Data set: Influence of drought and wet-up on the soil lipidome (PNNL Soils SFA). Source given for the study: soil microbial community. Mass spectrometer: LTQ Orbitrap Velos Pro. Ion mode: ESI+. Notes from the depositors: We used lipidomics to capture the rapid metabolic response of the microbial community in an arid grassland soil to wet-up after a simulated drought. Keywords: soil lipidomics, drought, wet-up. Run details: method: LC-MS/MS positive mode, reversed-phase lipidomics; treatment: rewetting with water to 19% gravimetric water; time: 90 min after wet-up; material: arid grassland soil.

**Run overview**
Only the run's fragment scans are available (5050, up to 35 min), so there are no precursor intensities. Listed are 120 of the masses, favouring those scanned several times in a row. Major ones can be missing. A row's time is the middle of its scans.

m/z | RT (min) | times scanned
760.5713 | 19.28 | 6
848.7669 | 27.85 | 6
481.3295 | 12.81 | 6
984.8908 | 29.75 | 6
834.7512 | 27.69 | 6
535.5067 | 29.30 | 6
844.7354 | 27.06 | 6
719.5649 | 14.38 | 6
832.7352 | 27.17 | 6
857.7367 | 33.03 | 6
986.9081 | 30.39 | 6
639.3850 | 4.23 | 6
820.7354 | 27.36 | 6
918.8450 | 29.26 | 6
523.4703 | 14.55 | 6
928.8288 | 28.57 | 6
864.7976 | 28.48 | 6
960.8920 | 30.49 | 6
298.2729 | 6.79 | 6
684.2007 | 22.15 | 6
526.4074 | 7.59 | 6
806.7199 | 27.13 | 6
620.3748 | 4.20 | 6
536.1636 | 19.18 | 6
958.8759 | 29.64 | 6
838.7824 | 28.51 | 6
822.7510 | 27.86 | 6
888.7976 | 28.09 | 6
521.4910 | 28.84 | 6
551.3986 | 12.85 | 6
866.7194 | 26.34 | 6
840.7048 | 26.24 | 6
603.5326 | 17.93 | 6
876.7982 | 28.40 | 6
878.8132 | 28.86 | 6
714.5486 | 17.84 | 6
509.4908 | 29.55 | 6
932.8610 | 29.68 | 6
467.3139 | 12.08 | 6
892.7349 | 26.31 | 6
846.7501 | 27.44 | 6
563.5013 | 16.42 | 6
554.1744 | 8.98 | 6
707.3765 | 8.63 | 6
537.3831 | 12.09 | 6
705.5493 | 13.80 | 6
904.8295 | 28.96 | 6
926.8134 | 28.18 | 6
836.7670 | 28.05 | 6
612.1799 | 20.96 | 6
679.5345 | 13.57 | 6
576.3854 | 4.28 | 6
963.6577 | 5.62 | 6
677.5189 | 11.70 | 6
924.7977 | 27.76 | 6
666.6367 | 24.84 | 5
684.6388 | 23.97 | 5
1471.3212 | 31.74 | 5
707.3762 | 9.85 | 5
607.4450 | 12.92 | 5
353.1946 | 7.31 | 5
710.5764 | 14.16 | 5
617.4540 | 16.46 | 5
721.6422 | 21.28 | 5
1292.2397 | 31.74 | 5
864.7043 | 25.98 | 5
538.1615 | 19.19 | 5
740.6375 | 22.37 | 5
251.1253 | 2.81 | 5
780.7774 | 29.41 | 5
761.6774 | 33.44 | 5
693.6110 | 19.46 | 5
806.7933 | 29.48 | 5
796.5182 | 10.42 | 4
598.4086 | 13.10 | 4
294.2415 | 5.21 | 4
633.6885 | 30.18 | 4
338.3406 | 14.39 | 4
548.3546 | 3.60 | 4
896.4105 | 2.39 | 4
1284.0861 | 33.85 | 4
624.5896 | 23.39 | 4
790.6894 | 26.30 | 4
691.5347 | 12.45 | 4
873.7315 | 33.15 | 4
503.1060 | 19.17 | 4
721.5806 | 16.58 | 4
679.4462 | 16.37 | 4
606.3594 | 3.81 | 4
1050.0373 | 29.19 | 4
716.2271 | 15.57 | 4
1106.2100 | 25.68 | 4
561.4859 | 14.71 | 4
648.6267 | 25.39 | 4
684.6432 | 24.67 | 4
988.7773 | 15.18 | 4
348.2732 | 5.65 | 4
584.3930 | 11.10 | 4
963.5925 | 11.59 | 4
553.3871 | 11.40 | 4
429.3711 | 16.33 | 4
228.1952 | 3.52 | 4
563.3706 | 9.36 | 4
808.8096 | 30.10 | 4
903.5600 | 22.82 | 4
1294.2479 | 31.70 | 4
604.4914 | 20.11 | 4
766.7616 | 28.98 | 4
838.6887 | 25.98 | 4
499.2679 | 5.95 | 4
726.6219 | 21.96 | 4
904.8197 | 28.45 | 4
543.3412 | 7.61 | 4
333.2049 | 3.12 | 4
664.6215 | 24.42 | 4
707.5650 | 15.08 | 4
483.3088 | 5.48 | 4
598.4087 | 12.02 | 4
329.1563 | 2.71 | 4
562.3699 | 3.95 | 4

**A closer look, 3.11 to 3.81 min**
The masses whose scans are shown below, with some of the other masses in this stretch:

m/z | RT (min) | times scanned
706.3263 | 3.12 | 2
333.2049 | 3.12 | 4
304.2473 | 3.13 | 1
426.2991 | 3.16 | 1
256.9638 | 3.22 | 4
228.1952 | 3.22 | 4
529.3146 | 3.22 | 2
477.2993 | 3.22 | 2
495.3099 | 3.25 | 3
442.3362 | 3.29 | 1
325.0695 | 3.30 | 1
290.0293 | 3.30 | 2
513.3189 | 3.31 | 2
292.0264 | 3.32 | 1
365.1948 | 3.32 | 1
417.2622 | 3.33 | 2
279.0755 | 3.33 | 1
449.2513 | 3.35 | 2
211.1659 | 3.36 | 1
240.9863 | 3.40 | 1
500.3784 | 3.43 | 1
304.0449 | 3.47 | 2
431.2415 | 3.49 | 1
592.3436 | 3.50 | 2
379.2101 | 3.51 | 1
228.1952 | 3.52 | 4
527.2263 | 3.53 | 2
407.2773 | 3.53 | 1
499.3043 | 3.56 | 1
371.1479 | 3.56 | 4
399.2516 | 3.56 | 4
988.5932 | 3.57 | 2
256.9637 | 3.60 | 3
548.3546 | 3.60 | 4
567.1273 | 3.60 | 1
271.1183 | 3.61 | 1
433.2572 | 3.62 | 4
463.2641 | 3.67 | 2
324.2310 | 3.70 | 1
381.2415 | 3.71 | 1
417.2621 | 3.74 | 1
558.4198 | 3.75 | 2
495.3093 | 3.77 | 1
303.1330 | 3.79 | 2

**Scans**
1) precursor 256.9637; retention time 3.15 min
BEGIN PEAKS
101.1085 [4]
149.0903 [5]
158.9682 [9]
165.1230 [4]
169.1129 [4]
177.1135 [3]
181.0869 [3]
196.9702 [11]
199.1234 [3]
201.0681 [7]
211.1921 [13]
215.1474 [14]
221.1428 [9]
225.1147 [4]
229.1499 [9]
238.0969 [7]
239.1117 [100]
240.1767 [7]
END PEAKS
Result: Likely inorganic or metal-containing ion. A better scan would help confirm this. Estimated probability 0.78.

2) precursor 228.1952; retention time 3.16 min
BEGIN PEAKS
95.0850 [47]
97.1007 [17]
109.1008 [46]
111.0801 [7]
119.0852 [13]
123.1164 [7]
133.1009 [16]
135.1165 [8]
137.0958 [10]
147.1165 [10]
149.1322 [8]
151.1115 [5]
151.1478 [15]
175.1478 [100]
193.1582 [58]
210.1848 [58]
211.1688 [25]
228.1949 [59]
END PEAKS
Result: Composition C13H26NO2+; not identified further. Estimated probability 1.00.
Peak assignments: 228.1949 C13H26NO2+ precursor; 211.1688 C13H23O2+ loss of NH3; 210.1848 C13H24NO+ loss of H2O; 193.1582 C13H21O+ loss of H2O + NH3; 175.1478 C13H19+ loss of 2 H2O + NH3; 151.1478 C11H19+ loss of C2H7NO2; 151.1115 C10H15O+; 149.1322 C11H17+; 147.1165 C11H15+; 135.1165 C10H15+; 133.1009 C10H13+; 123.1164 C9H15+ loss of C4H11NO2; 119.0852 C9H11+; 111.0801 C7H11O+ loss of C6H15NO; 109.1008 C8H13+ loss of C5H13NO2; 97.1007 C7H13+ loss of C6H13NO2; 95.0850 C7H11+ loss of C6H15NO2

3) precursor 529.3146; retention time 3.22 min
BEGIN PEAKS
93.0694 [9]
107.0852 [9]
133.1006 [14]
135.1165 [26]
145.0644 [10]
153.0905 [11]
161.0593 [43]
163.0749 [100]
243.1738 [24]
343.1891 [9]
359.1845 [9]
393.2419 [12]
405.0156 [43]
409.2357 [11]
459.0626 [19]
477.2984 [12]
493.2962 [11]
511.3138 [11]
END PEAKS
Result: Low-mass fragments fit 135.1165 C10H15+, 133.1006 C10H13+, 107.0852 C8H11+, 93.0694 C7H9+.

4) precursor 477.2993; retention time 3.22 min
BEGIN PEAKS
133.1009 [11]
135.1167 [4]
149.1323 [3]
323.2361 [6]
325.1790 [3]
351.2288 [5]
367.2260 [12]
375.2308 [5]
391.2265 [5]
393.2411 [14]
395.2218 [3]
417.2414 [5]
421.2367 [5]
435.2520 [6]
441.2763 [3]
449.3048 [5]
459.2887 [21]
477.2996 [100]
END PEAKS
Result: Ion formula probably C31H41O4+. Possibly formed in the source. Estimated probability 0.82.
Peak assignments: 477.2996 C31H41O4+ precursor; 459.2887 C31H39O3+ loss of H2O; 449.3048 C30H41O3+ loss of CO; 441.2763 C31H37O2+ loss of 2 H2O; 435.2520 C28H35O4+ loss of C3H6; 421.2367 C27H33O4+ loss of C4H8; 417.2414 C28H33O3+ loss of C3H8O; 395.2218 C25H31O4+ loss of C6H10; 393.2411 C26H33O3+ loss of C5H8O; 391.2265 C26H31O3+ loss of C5H10O; 375.2308 C26H31O2+ loss of C5H10O2; 367.2260 C24H31O3+ loss of C7H10O; 325.1790 C21H25O3+ loss of C10H16O; 323.2361 C23H31O+ loss of C8H10O3; 149.1323 C11H17+; 135.1167 C10H15+; 133.1009 C10H13+

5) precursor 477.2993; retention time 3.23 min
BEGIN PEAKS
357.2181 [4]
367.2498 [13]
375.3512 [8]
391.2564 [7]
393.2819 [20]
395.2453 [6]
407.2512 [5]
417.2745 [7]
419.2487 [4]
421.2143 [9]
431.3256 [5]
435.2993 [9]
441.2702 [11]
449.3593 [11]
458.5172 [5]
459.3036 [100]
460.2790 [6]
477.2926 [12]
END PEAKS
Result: Ion formula probably C31H41O4+. Possibly formed in the source. Some main peaks are unassigned, so the spectrum may be mixed.

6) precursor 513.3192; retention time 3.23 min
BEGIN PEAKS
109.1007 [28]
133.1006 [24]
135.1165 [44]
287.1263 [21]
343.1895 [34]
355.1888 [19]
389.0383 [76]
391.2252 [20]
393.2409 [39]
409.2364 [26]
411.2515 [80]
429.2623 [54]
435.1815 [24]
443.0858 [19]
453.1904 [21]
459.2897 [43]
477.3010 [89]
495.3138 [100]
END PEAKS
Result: Likely formula C31H44O6 ([M+H]+, ion C31H45O6+). Estimated probability 0.92.
Peak assignments: 459.2897 C31H39O3+ loss of 3 H2O; 429.2623 C26H37O5+ loss of C5H8O; 411.2515 C26H35O4+ loss of C5H10O2; 409.2364 C26H33O4+ loss of C5H12O2; 393.2409 C26H33O3+ loss of C5H12O3; 355.1888 C22H27O4+ loss of C9H18O2; 343.1895 C21H27O4+ loss of C10H18O2; 287.1263 C17H19O4+; 135.1165 C10H15+; 133.1006 C10H13+; 109.1007 C8H13+

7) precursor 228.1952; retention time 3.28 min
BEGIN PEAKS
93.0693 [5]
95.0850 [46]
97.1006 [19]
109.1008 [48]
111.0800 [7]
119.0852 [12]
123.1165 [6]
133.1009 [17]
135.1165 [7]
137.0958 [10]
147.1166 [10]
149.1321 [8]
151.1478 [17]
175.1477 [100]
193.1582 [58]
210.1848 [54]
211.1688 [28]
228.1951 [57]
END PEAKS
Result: Composition C13H26NO2+; not identified further. Estimated probability 1.00. Class: Fatty Acyls.
Peak assignments: 228.1951 C13H26NO2+ precursor; 211.1688 C13H23O2+ loss of NH3; 210.1848 C13H24NO+ loss of H2O; 193.1582 C13H21O+ loss of H2O + NH3; 175.1477 C13H19+ loss of 2 H2O + NH3; 151.1478 C11H19+ loss of C2H7NO2; 149.1321 C11H17+; 147.1166 C11H15+; 135.1165 C10H15+; 133.1009 C10H13+; 123.1165 C9H15+ loss of C4H11NO2; 119.0852 C9H11+; 111.0800 C7H11O+ loss of C6H15NO; 109.1008 C8H13+ loss of C5H13NO2; 97.1006 C7H13+ loss of C6H13NO2; 95.0850 C7H11+ loss of C6H15NO2; 93.0693 C7H9+

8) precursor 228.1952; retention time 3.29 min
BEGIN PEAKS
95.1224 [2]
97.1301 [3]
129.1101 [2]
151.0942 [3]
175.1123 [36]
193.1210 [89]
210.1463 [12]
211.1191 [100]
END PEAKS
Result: Ion formula probably C13H26NO2+. A better scan would help confirm this. Some main peaks are unassigned, so the spectrum may be mixed.

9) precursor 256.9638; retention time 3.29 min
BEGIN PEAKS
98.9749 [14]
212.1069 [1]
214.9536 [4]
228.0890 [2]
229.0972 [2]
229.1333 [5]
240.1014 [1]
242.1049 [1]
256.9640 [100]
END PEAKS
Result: Likely inorganic or metal-containing ion. A better scan would help confirm this. Estimated probability 0.78.

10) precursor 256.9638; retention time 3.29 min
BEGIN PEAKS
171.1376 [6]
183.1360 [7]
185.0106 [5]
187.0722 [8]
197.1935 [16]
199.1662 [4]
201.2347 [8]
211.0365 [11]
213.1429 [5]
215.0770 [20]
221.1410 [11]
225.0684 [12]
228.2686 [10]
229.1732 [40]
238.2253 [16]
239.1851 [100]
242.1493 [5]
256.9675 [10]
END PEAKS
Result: Likely inorganic or metal-containing ion. A better scan would help confirm this. Estimated probability 0.78.

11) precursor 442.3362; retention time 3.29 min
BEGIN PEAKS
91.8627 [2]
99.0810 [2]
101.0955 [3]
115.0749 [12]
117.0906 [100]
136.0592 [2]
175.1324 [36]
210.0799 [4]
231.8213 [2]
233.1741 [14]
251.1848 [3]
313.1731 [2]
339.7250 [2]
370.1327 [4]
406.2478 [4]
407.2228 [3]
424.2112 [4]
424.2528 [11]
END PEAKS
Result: Likely PPG (7), CC(O)COC(C)COC(C)COC(C)COC(C)COC(C)COC(C)CO (C21H44O8, [M+NH4]+). Estimated probability 0.75.
Peak assignments: 233.1741 C12H25O4+; 175.1324 C9H19O3+; 117.0906 C6H13O2+; 115.0749 C6H11O2+
Candidates for C21H44O8 [M+NH4]+, with the chance of each: PPG (7), CC(O)COC(C)COC(C)COC(C)COC(C)COC(C)COC(C)CO: 0.75; other: 0.25

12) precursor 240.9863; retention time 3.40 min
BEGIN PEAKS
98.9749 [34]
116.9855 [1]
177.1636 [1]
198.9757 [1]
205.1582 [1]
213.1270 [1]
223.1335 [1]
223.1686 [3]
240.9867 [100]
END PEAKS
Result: Likely inorganic or metal-containing ion. Estimated probability 0.80.

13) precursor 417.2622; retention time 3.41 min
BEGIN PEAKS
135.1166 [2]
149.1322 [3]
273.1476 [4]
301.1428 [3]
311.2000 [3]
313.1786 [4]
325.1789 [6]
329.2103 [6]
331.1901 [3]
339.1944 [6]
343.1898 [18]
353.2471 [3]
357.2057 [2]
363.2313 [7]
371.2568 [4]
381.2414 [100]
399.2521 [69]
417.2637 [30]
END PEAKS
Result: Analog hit: 12-Ketolithocholic acid | CC(CCC(=O)O)C1CCC2C3CCC4CC(O)CCC4(C)C3CC(=O)C12C | [M+H-H2O]+ | delta +43.9898 | +CO2. Ion formula C25H37O5+. The link is tentative.
Peak assignments: 417.2637 C25H37O5+ precursor; 399.2521 C25H35O4+ loss of H2O; 381.2414 C25H33O3+ loss of 2 H2O; 371.2568 C24H35O3+ loss of CH2O2; 363.2313 C25H31O2+ loss of 3 H2O; 353.2471 C24H33O2+ loss of CH2O2 + H2O; 329.2103 C21H29O3+ loss of C4H8O2; 311.2000 C21H27O2+ loss of C4H10O3; 273.1476 C17H21O3+ loss of C8H16O2; 149.1322 C11H17+

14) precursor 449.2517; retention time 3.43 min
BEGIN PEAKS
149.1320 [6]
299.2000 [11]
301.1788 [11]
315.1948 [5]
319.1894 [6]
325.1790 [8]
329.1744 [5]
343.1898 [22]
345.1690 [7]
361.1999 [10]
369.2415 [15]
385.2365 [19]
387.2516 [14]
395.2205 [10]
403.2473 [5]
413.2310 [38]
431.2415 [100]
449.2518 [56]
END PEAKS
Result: Likely formula C25H36O7 ([M+H]+, ion C25H37O7+). Estimated probability 0.95.
Peak assignments: 449.2518 C25H37O7+ precursor; 431.2415 C25H35O6+ loss of H2O; 413.2310 C25H33O5+ loss of 2 H2O; 403.2473 C24H35O5+ loss of CH2O2; 395.2205 C25H31O4+ loss of 3 H2O; 387.2516 C24H35O4+ loss of CH2O3; 385.2365 C24H33O4+ loss of CH2O2 + H2O; 369.2415 C24H33O3+ loss of CH4O4; 361.1999 C21H29O5+ loss of C4H8O2; 345.1690 C20H25O5+ loss of C5H12O2; 343.1898 C21H27O4+ loss of C4H10O3; 329.1744 C20H25O4+ loss of C5H12O3; 319.1894 C19H27O4+ loss of C6H10O3; 315.1948 C20H27O3+ loss of C5H10O4; 301.1788 C19H25O3+ loss of C6H12O4; 299.2000 C20H27O2+ loss of C5H10O5; 149.1320 C11H17+

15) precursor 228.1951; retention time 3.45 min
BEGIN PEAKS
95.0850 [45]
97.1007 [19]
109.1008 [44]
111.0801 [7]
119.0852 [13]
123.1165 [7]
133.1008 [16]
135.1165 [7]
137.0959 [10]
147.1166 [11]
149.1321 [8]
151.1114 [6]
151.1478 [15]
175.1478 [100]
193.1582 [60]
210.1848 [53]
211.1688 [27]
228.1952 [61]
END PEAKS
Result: Composition C13H26NO2+; not identified further. Estimated probability 1.00. Class: Fatty Acyls.
Peak assignments: 228.1952 C13H26NO2+ precursor; 211.1688 C13H23O2+ loss of NH3; 210.1848 C13H24NO+ loss of H2O; 193.1582 C13H21O+ loss of H2O + NH3; 175.1478 C13H19+ loss of 2 H2O + NH3; 151.1478 C11H19+ loss of C2H7NO2; 151.1114 C10H15O+; 149.1321 C11H17+; 147.1166 C11H15+; 135.1165 C10H15+; 133.1008 C10H13+; 123.1165 C9H15+ loss of C4H11NO2; 119.0852 C9H11+; 111.0801 C7H11O+ loss of C6H15NO; 109.1008 C8H13+ loss of C5H13NO2; 97.1007 C7H13+ loss of C6H13NO2; 95.0850 C7H11+ loss of C6H15NO2

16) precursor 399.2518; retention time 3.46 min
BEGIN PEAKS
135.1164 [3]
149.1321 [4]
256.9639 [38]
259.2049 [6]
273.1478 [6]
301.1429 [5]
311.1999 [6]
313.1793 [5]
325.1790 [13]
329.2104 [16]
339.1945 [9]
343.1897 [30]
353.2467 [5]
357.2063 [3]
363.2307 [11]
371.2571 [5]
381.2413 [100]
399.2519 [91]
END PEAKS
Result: Likely formula C25H34O4 ([M+H]+, ion C25H35O4+). Estimated probability 0.75.
Peak assignments: 399.2519 C25H35O4+ precursor; 381.2413 C25H33O3+ loss of H2O; 371.2571 C24H35O3+ loss of CO; 363.2307 C25H31O2+ loss of 2 H2O; 353.2467 C24H33O2+ loss of CH2O2; 343.1897 C21H27O4+ loss of C4H8; 339.1945 C22H27O3+ loss of C3H8O; 329.2104 C21H29O3+ loss of C4H6O; 325.1790 C21H25O3+ loss of C4H10O; 313.1793 C20H25O3+ loss of C5H10O; 311.1999 C21H27O2+ loss of C4H8O2; 301.1429 C18H21O4+ loss of C7H14; 273.1478 C17H21O3+ loss of C8H14O; 259.2049 C18H27O+ loss of C7H8O3
Candidates for C25H34O4 [M+H]+, with the chance of each: C=C(C)C1CC23C(=O)C(C(=O)C(C)C)=C(O)C(CC=C(C)C)(CC2C1(C)C)C3=O: 0.14; CC(C)=CCC1(CC=C(C)C)C(=O)C(C(=O)C(C)C)=C(O)C2=C1OC(C)(C)C=C2: 0.05; other: 0.81

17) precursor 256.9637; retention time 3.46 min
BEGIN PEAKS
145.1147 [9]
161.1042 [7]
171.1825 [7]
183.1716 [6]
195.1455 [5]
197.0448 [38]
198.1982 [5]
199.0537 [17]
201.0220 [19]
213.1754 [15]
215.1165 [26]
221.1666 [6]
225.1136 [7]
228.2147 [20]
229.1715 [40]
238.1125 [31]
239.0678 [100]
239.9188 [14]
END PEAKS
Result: Likely inorganic or metal-containing ion. A better scan would help confirm this. Estimated probability 0.78.

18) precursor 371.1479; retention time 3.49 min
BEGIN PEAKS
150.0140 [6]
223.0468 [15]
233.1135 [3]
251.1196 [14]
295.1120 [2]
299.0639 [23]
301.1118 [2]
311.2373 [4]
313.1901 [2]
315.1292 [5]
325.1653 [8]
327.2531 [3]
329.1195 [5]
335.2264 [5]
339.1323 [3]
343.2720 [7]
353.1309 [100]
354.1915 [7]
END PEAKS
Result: Composition C21H23O6+; not identified further. A better scan would help confirm this. Some main peaks are unassigned, so the spectrum may be mixed.

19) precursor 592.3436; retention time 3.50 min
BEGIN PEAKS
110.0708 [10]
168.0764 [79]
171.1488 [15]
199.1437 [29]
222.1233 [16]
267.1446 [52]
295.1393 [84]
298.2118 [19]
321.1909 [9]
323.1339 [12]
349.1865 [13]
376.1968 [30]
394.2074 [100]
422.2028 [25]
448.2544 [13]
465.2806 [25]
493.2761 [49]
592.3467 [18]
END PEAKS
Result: Ion formula probably C28H46N7O7+. Estimated probability 0.68.
Peak assignments: 592.3467 C28H46N7O7+ precursor; 493.2761 C23H37N6O6+ loss of C5H9NO; 465.2806 C22H37N6O5+ loss of C6H9NO2; 448.2544 C22H34N5O5+ loss of C6H12N2O2; 422.2028 C19H28N5O6+ loss of C9H18N2O; 394.2074 C18H28N5O5+ loss of C10H18N2O2; 376.1968 C18H26N5O4+; 349.1865 C17H25N4O4+; 323.1339 C14H19N4O5+; 298.2118 C15H28N3O3+; 295.1393 C13H19N4O4+; 267.1446 C12H19N4O3+; 222.1233 C11H16N3O2+; 199.1437 C10H19N2O2+; 171.1488 C9H19N2O+; 168.0764 C7H10N3O2+; 110.0708 C5H8N3+
Candidates for C28H45N7O7 [M+H]+, with the chance of each: CC(C)C1NC(=O)C(Cc2cnc[nH]2)NC(=O)COC(=O)C(C(C)C)NC(=O)C(C(C)C)NC(=O)C(C(C)C)NC1=O (in silico): 0.10; other: 0.90

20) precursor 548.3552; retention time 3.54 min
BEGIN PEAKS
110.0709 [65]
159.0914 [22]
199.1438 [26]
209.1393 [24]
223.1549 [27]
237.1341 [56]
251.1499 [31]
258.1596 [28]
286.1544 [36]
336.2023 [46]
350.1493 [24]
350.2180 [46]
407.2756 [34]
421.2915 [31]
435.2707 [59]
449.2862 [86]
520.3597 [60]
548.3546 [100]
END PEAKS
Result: Likely formula C27H45N7O5 ([M+H]+, ion C27H46N7O5+). Estimated probability 0.80.
Peak assignments: 548.3546 C27H46N7O5+ precursor; 520.3597 C26H46N7O4+ loss of CO; 449.2862 C22H37N6O4+ loss of C5H9NO; 435.2707 C21H35N6O4+ loss of C6H11NO; 407.2756 C20H35N6O3+ loss of C7H11NO2; 350.2180 C17H28N5O3+ loss of C10H18N2O2; 336.2023 C16H26N5O3+; 286.1544 C16H20N3O2+; 258.1596 C15H20N3O+; 251.1499 C12H19N4O2+; 237.1341 C11H17N4O2+; 223.1549 C11H19N4O+; 209.1393 C10H17N4O+; 199.1438 C10H19N2O2+; 159.0914 C10H11N2+; 110.0709 C5H8N3+

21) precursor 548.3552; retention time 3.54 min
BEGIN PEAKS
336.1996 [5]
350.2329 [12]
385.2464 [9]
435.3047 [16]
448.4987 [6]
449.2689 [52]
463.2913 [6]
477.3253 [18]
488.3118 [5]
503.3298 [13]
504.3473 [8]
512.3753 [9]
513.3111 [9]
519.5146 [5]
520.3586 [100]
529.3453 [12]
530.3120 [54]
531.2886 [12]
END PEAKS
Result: Ion formula probably C27H46N7O5+. A better scan would help confirm this.

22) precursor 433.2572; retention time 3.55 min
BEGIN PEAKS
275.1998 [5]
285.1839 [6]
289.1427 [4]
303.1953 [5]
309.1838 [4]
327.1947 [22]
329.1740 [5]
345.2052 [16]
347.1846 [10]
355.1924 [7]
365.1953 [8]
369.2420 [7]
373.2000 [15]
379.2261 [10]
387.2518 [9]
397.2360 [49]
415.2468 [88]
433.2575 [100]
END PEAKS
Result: Composition C25H37O6+; not identified further. Estimated probability 0.99.
Peak assignments: 433.2575 C25H37O6+ precursor; 415.2468 C25H35O5+ loss of H2O; 397.2360 C25H33O4+ loss of 2 H2O; 387.2518 C24H35O4+ loss of CH2O2; 379.2261 C25H31O3+ loss of 3 H2O; 373.2000 C22H29O5+ loss of C3H8O; 369.2420 C24H33O3+ loss of CH2O2 + H2O; 365.1953 C20H29O6+ loss of C5H8; 347.1846 C20H27O5+ loss of C5H10O; 345.2052 C21H29O4+ loss of C4H8O2; 329.1740 C20H25O4+ loss of C5H12O2; 327.1947 C21H27O3+ loss of C4H10O3; 303.1953 C19H27O3+ loss of C6H10O3; 289.1427 C17H21O4+ loss of C8H16O2; 285.1839 C19H25O2+ loss of C6H12O4; 275.1998 C18H27O2+ loss of C7H10O4

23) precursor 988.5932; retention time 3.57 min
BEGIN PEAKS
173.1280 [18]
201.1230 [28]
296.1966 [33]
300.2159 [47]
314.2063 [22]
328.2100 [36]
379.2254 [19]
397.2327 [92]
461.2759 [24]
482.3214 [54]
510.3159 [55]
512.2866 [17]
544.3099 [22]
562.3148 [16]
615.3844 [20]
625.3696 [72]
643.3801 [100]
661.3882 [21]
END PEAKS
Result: Low-mass fragments fit 173.1280 C8H17N2O2+.

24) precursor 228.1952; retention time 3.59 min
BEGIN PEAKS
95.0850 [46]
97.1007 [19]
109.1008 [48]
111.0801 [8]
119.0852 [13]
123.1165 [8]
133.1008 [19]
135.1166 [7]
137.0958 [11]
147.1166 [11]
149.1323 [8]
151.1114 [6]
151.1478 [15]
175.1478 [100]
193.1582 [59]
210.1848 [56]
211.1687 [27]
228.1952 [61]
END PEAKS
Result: Composition C13H26NO2+; not identified further. Estimated probability 1.00.
Peak assignments: 228.1952 C13H26NO2+ precursor; 211.1687 C13H23O2+ loss of NH3; 210.1848 C13H24NO+ loss of H2O; 193.1582 C13H21O+ loss of H2O + NH3; 175.1478 C13H19+ loss of 2 H2O + NH3; 151.1478 C11H19+ loss of C2H7NO2; 151.1114 C10H15O+; 149.1323 C11H17+; 147.1166 C11H15+; 135.1166 C10H15+; 133.1008 C10H13+; 123.1165 C9H15+ loss of C4H11NO2; 119.0852 C9H11+; 111.0801 C7H11O+ loss of C6H15NO; 109.1008 C8H13+ loss of C5H13NO2; 97.1007 C7H13+ loss of C6H13NO2; 95.0850 C7H11+ loss of C6H15NO2

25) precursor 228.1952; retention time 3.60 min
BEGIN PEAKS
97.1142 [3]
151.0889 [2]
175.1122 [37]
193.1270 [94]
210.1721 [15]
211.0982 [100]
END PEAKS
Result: Composition C13H26NO2+; not identified further. A better scan would help confirm this. Some main peaks are unassigned, so the spectrum may be mixed.

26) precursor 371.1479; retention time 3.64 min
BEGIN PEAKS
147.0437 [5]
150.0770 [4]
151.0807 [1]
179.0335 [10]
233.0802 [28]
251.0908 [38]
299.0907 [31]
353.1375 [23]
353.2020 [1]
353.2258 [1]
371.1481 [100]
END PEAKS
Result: Composition C21H23O6+; not identified further. Estimated probability 1.00.
Peak assignments: 371.1481 C21H23O6+ precursor; 353.1375 C21H21O5+ loss of H2O; 299.0907 C17H15O5+ loss of C4H8O; 251.0908 C13H15O5+ loss of C8H8O; 233.0802 C13H13O4+ loss of C8H10O2; 179.0335 C9H7O4+ loss of C12H16O2; 147.0437 C9H7O2+

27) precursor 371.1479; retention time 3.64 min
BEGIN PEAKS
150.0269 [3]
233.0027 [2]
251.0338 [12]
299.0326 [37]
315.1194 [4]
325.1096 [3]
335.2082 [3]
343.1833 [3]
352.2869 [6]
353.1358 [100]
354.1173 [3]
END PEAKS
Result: Likely formula C21H22O6 ([M+H]+, ion C21H23O6+). A better scan would help confirm this. Estimated probability 0.92.
Peak assignments: 353.1358 C21H21O5+ loss of H2O

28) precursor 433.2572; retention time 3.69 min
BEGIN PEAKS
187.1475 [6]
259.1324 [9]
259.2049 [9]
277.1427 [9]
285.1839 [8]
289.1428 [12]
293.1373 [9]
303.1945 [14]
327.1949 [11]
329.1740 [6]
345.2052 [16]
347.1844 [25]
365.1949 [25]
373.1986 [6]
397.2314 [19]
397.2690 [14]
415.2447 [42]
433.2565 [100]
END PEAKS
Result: Composition C25H37O6+; not identified further. Estimated probability 1.00.
Peak assignments: 433.2565 C25H37O6+ precursor; 415.2447 C25H35O5+ loss of H2O; 373.1986 C22H29O5+ loss of C3H8O; 365.1949 C20H29O6+ loss of C5H8; 347.1844 C20H27O5+ loss of C5H10O; 345.2052 C21H29O4+ loss of C4H8O2; 329.1740 C20H25O4+ loss of C5H12O2; 327.1949 C21H27O3+ loss of C4H10O3; 303.1945 C19H27O3+ loss of C6H10O3; 293.1373 C16H21O5+ loss of C9H16O; 289.1428 C17H21O4+ loss of C8H16O2; 285.1839 C19H25O2+ loss of C6H12O4; 277.1427 C16H21O4+ loss of C9H16O2; 259.2049 C18H27O+ loss of C7H10O5; 259.1324 C16H19O3+ loss of C9H18O3; 187.1475 C14H19+

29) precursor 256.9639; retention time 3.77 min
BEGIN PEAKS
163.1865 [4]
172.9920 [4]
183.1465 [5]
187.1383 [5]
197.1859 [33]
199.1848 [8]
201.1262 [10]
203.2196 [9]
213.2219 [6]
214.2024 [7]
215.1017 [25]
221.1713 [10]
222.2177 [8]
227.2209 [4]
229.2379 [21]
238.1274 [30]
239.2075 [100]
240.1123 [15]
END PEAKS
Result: Likely inorganic or metal-containing ion. A better scan would help confirm this. Estimated probability 0.78.

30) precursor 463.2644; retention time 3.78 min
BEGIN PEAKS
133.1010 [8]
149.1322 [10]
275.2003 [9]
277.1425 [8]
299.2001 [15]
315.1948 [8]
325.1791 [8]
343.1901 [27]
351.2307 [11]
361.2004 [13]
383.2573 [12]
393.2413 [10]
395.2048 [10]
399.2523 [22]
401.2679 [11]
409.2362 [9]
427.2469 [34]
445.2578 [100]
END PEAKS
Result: Low-mass fragments fit 149.1322 C11H17+, 133.1010 C10H13+.

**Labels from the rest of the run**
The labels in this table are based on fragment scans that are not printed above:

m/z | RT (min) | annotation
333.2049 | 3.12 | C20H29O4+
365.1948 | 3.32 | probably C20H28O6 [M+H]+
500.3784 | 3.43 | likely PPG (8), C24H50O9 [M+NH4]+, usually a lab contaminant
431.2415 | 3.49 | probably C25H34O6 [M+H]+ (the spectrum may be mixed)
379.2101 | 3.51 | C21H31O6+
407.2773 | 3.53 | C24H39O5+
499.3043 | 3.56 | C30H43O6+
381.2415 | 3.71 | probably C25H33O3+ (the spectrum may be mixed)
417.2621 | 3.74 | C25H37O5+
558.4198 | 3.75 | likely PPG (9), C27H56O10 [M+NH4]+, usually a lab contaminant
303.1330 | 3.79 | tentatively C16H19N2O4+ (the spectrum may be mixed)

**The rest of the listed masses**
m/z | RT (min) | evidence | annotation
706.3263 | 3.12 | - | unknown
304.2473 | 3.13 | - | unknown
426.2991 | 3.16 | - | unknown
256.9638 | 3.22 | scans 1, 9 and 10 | probably an inorganic or metal-containing ion
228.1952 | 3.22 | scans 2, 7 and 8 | C13H26NO2+
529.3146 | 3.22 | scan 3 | unknown
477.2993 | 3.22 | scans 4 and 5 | tentatively C31H41O4+
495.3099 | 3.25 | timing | probably [M+H-H2O]+ of the molecule that gives 513.3189 (C31H44O6)
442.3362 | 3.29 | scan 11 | likely PPG (7), C21H44O8 [M+NH4]+, usually a lab contaminant
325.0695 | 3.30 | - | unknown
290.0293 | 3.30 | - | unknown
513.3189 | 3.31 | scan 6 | probably C31H44O6 [M+H]+
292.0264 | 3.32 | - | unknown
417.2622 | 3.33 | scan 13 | C25H37O5+
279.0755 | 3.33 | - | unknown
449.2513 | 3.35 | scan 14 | probably C25H36O7 [M+H]+
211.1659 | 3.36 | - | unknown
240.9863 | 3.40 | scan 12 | probably an inorganic or metal-containing ion
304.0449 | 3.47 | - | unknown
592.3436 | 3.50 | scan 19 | tentatively C28H46N7O7+
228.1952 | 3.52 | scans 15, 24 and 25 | C13H26NO2+
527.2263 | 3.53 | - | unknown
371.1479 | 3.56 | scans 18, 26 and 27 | probably C21H22O6 [M+H]+
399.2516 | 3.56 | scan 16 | probably C25H34O4 [M+H]+
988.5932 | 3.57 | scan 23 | unknown
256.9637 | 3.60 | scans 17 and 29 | probably an inorganic or metal-containing ion
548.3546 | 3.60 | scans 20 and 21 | probably C27H45N7O5 [M+H]+
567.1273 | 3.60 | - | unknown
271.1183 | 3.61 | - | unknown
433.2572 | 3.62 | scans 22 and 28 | C25H37O6+
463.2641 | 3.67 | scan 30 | unknown
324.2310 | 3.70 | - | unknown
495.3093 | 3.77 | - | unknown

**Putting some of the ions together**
- At 3.31 min, 2 masses probably come from one molecule, C31H44O6: 513.3189 [M+H]+ and 495.3099 [M+H-H2O]+.